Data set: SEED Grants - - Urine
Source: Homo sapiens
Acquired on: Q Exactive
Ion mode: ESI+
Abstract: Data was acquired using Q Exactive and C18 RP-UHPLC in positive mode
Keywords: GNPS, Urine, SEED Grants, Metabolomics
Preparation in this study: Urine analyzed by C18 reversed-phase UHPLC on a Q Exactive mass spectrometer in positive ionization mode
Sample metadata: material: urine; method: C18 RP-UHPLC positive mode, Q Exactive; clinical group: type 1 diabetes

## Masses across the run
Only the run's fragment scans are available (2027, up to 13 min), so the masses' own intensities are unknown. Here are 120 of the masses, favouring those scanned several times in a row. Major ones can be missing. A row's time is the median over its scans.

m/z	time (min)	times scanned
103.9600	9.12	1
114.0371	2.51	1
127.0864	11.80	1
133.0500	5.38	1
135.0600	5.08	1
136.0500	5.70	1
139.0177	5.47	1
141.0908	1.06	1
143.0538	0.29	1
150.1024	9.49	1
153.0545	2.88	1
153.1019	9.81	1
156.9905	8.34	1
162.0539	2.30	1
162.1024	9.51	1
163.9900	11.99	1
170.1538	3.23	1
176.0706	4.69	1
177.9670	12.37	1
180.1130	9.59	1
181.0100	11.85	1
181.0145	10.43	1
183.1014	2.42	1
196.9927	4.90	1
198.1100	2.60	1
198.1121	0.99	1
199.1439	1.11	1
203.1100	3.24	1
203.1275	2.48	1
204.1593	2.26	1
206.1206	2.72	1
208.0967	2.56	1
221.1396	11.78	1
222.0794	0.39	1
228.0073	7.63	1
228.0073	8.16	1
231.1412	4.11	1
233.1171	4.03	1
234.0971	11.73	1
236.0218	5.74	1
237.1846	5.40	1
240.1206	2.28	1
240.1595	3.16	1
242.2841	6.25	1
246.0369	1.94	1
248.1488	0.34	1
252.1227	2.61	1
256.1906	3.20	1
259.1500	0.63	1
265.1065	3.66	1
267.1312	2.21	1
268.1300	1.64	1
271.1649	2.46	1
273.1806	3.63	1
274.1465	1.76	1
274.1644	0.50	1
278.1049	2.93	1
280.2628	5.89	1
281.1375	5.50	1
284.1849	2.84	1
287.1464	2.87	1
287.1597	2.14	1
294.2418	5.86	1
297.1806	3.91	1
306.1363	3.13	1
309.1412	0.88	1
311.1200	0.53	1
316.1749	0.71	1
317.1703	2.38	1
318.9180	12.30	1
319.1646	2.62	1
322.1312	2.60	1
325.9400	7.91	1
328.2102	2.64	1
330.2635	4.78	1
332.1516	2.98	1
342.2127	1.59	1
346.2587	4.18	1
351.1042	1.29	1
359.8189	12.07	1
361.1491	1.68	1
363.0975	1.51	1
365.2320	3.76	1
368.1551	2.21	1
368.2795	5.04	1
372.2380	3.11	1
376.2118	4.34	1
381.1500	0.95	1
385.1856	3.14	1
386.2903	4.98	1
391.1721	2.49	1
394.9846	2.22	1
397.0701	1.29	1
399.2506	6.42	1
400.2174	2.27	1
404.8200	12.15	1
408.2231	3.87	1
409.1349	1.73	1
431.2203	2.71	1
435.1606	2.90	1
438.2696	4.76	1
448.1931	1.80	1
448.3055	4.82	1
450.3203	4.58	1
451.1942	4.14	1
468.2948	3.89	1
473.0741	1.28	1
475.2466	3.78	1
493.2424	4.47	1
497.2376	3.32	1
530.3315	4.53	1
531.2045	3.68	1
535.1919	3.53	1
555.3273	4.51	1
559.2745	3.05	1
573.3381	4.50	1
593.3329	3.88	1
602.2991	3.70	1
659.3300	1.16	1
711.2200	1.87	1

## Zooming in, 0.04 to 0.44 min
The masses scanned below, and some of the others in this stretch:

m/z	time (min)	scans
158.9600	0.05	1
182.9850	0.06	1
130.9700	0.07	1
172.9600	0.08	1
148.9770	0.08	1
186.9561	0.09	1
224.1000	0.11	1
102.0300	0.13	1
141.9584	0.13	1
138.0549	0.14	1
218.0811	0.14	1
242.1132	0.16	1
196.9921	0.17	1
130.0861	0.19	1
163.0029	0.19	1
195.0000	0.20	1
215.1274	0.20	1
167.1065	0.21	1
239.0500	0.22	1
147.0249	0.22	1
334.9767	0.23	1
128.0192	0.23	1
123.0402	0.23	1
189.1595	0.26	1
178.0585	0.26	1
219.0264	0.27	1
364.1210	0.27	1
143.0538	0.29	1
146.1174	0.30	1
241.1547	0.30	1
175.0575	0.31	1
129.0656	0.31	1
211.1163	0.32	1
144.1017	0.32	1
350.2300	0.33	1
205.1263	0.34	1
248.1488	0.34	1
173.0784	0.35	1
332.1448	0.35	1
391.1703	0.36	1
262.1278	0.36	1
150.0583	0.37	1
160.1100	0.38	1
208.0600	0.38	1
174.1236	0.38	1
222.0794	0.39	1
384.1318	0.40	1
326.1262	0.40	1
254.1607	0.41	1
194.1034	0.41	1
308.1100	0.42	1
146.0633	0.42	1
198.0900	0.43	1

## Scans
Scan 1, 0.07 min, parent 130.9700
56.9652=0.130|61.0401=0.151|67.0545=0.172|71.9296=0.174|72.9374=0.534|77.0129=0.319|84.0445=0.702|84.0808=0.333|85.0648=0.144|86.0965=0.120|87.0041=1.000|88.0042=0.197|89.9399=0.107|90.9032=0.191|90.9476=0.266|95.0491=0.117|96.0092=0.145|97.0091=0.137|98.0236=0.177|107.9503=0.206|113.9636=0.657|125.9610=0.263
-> No confident match or formula.

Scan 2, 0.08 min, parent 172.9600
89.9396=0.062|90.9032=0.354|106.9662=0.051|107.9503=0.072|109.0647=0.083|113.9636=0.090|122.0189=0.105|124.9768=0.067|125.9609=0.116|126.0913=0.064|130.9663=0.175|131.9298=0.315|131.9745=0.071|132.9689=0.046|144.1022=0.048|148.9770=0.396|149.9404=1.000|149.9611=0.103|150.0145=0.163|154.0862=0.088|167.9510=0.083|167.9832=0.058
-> Likely inorganic or metal-containing ion.

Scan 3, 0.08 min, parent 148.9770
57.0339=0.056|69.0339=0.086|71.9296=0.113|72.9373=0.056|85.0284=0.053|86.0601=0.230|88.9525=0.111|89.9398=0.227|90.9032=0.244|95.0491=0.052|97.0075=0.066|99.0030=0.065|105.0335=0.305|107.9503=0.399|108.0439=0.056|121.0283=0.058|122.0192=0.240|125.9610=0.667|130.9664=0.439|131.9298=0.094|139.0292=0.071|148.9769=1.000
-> Reads as iron adduct ion (FeC2H7NO3+).

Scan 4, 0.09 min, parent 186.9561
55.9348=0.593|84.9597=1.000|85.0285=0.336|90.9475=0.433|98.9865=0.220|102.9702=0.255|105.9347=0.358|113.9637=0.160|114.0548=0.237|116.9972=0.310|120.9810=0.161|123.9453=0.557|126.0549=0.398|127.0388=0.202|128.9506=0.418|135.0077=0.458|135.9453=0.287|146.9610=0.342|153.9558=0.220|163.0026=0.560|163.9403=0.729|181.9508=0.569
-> Likely inorganic or metal-containing ion.

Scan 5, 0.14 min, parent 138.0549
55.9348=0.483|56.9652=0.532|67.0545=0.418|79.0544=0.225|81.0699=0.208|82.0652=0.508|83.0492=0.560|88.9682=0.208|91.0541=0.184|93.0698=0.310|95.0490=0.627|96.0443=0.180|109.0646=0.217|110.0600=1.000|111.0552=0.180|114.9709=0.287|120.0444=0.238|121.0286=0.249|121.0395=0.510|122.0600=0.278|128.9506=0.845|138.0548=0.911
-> Tentative composition C7H8NO2+.

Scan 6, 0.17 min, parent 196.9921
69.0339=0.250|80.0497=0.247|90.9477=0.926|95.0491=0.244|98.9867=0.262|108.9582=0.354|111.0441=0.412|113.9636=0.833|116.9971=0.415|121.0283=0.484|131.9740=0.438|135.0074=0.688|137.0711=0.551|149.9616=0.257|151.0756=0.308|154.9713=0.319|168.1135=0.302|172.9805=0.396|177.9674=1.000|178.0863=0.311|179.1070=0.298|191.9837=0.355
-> Unknown.

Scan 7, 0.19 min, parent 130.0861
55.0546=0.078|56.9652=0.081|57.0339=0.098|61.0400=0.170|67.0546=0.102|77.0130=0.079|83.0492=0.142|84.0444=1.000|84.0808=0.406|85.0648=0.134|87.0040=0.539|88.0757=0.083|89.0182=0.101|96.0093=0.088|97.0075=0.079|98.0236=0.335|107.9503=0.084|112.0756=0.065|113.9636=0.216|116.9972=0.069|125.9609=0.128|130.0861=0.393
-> C6H12NO2+; most likely C6H11NO2 as [M+H]+. No structure assigned.
Peak formulas, by exact mass: 55.0546 C4H7+ loss of C2H5NO2; 57.0339 C3H5O+ loss of C3H7NO; 67.0546 C5H7+ loss of CH5NO2; 83.0492 C5H7O+ loss of CH5NO; 84.0444 C4H6NO+ loss of C2H6O; 84.0808 C5H10N+ loss of CH2O2; 85.0648 C5H9O+ loss of CH3NO; 88.0757 C4H10NO+ loss of C2H2O; 112.0756 C6H10NO+ loss of H2O; 130.0861 precursor

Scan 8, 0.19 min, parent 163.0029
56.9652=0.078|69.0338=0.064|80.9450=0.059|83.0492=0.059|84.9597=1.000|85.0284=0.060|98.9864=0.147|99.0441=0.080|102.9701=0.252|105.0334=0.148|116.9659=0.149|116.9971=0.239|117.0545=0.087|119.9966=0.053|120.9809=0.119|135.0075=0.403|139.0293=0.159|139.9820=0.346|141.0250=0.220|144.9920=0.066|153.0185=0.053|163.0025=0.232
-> Reads as calcium adduct ion (CaC3H6N3ONa+).

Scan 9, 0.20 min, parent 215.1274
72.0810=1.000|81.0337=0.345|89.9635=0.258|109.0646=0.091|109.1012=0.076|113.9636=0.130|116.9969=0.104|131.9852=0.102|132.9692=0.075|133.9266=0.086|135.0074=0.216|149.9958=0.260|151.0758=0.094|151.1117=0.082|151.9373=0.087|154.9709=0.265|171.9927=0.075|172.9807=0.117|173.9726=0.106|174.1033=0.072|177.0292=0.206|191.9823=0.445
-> Tentative composition C11H19O4+. The call may need more than this one scan. Some main peaks are unassigned, so the spectrum may be mixed.

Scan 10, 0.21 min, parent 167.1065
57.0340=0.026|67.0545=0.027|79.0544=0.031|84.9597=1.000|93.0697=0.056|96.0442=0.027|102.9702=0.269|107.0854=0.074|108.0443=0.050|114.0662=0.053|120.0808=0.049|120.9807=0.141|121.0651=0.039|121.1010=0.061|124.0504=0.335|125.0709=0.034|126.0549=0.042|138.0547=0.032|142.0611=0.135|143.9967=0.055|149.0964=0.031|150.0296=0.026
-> Tentative composition C10H15O2+. The call may need more than this one scan.

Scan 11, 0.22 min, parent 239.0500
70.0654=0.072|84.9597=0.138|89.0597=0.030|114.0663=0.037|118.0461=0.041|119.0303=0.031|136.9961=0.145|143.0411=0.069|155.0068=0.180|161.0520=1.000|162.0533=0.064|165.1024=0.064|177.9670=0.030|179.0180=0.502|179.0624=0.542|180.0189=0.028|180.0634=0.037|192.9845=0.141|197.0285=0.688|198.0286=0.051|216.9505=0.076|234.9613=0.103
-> Small ions: 70.0654 C4H8N+.

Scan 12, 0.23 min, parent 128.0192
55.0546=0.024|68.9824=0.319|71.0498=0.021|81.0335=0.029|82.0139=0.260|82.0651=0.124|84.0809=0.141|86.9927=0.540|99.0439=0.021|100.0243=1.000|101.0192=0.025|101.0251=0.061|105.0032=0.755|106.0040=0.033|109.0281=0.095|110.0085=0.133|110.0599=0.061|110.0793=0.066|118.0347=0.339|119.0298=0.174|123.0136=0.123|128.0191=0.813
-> Reads as magnesium adduct ion (MgC3H6NO3+).

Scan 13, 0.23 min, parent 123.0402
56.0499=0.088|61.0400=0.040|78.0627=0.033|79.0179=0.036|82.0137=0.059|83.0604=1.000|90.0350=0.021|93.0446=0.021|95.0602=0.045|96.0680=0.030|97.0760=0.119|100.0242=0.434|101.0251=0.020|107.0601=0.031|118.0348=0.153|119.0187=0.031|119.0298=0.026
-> Reads as magnesium adduct ion (MgC4H7N2O+). A better scan would help confirm this.

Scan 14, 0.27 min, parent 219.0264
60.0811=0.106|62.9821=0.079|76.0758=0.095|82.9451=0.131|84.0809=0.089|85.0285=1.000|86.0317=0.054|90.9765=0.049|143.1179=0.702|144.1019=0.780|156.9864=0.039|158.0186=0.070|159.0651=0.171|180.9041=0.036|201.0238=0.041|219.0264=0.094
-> Small ions: 85.0285 C4H5O2+.

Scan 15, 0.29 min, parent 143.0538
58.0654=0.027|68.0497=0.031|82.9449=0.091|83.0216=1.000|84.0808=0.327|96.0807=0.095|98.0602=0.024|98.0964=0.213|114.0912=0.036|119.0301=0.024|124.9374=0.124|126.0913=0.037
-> No annotation.

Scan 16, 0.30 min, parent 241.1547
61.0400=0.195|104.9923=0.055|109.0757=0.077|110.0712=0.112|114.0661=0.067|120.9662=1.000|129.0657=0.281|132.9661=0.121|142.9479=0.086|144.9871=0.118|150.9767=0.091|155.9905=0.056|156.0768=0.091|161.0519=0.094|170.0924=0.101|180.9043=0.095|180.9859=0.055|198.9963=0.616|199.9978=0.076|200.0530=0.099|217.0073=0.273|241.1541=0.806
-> Tentative composition C12H21N2O3+. The call may need more than this one scan. Some main peaks are unassigned, so the spectrum may be mixed.

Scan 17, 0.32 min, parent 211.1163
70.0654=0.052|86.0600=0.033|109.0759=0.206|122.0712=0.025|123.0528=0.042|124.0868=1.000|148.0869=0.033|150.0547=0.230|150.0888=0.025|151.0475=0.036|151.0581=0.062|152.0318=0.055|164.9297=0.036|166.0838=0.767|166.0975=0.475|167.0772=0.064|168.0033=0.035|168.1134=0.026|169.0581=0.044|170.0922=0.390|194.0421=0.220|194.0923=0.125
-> Tentative composition C7H16N4NaO2+.

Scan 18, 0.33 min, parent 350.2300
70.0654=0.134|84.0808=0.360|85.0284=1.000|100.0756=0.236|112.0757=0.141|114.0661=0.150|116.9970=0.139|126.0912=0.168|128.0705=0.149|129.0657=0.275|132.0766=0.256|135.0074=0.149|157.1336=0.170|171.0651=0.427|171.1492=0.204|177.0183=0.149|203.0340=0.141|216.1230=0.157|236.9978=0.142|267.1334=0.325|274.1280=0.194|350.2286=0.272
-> Small ions: 171.1492 C9H19N2O+, 157.1336 C8H17N2O+, 129.0657 C5H9N2O2+, 128.0705 C6H10NO2+, 126.0912 C7H12NO+, 114.0661 C4H8N3O+, 112.0757 C6H10NO+, 100.0756 C5H10NO+, 85.0284 C4H5O2+, 84.0808 C5H10N+, 70.0654 C4H8N+.

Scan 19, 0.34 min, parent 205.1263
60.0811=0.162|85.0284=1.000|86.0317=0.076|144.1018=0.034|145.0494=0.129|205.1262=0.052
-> Composition C9H18NO4+; not identified further. Likely class: Carboxylic acids and derivatives. What was isolated is the M+1 isotope of that ion.

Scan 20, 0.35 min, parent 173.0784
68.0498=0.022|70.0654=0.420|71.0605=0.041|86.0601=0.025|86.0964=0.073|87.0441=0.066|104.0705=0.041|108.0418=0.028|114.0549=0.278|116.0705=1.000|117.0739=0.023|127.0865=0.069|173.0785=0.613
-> Likely inorganic or metal-containing ion. A better scan would help confirm this.

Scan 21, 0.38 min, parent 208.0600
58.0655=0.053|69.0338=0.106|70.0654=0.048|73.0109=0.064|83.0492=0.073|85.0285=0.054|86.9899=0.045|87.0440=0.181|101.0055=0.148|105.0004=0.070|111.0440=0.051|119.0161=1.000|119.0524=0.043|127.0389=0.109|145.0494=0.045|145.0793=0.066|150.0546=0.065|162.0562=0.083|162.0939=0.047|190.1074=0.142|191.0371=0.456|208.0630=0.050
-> Tentative composition C10H10NO4+. The call may need more than this one scan. Some main peaks are unassigned, so the spectrum may be mixed.

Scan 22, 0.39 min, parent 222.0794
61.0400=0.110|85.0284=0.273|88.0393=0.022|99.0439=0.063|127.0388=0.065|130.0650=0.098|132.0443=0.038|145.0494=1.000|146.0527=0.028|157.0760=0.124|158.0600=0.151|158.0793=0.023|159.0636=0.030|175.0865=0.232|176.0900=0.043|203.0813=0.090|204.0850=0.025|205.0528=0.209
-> Tentative composition C8H16NO4S+. The call may need more than this one scan.
Peak formulas, by exact mass: 85.0284 C4H5O2+; 99.0439 C5H7O2+; 127.0388 C6H7O3+; 145.0494 C6H9O4+ loss of C2H7NS; 205.0528 C8H13O4S+ loss of NH3

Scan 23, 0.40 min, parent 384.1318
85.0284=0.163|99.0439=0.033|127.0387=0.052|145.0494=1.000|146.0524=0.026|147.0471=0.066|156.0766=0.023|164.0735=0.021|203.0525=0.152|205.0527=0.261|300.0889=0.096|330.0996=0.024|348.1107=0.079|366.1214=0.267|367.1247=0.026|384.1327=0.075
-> Formula candidates: C14H26NO9S+ 0.52. The first would be C14H25NO9S as [M+H]+. If C14H26NO9S+: fragments: 366.1214 C14H24NO8S+, 348.1107 C14H22NO7S+, 300.0889 C13H18NO5S+, 205.0527 C8H13O4S+, 203.0525 C12H11OS+, 147.0471 C6H11O2S+, 145.0494 C6H9O4+, 127.0387 C6H7O3+, 85.0284 C4H5O2+. Mass differences fit H2O to 366.1214.

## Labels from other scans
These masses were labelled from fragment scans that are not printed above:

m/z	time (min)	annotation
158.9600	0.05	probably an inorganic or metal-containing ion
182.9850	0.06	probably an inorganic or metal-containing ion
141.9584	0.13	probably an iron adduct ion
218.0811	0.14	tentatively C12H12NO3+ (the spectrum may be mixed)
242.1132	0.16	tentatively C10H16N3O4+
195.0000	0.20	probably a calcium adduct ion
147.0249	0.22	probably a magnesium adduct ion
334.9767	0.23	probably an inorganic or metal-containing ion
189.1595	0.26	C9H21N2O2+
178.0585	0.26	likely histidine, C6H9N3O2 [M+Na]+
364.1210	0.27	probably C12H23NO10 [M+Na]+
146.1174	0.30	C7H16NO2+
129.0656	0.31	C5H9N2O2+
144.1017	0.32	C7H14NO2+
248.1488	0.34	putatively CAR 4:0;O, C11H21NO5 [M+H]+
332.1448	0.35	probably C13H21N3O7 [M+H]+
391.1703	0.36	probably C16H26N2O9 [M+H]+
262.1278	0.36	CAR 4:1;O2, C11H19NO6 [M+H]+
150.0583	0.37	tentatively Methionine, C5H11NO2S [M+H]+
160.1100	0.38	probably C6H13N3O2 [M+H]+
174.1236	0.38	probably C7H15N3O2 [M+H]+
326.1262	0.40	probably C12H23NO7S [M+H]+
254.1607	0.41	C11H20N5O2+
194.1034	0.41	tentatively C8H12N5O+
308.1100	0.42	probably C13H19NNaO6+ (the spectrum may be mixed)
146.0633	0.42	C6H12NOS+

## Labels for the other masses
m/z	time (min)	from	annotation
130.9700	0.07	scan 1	unknown
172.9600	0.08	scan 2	probably an inorganic or metal-containing ion
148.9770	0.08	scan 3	probably an iron adduct ion
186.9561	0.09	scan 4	probably an inorganic or metal-containing ion
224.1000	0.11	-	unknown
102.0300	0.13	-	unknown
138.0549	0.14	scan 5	tentatively C7H8NO2+
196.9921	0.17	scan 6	unknown
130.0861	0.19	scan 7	probably C6H11NO2 [M+H]+
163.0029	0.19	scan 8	probably a calcium adduct ion
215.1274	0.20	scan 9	tentatively C11H19O4+ (the spectrum may be mixed)
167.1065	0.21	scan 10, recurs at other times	tentatively C10H15O2+ (perhaps background, or a peak's tail)
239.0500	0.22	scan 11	unknown
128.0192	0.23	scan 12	probably a magnesium adduct ion
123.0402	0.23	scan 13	probably a magnesium adduct ion
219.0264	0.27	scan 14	unknown
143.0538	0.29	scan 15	unknown
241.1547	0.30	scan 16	tentatively C12H21N2O3+ (the spectrum may be mixed)
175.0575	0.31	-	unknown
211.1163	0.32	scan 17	tentatively C7H16N4NaO2+
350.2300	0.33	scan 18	unknown
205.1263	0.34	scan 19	perhaps an isotope peak of C9H18NO4+
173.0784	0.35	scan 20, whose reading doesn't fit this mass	unknown
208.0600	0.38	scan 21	tentatively C10H10NO4+ (the spectrum may be mixed)
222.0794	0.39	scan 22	tentatively C8H16NO4S+
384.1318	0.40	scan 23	unknown
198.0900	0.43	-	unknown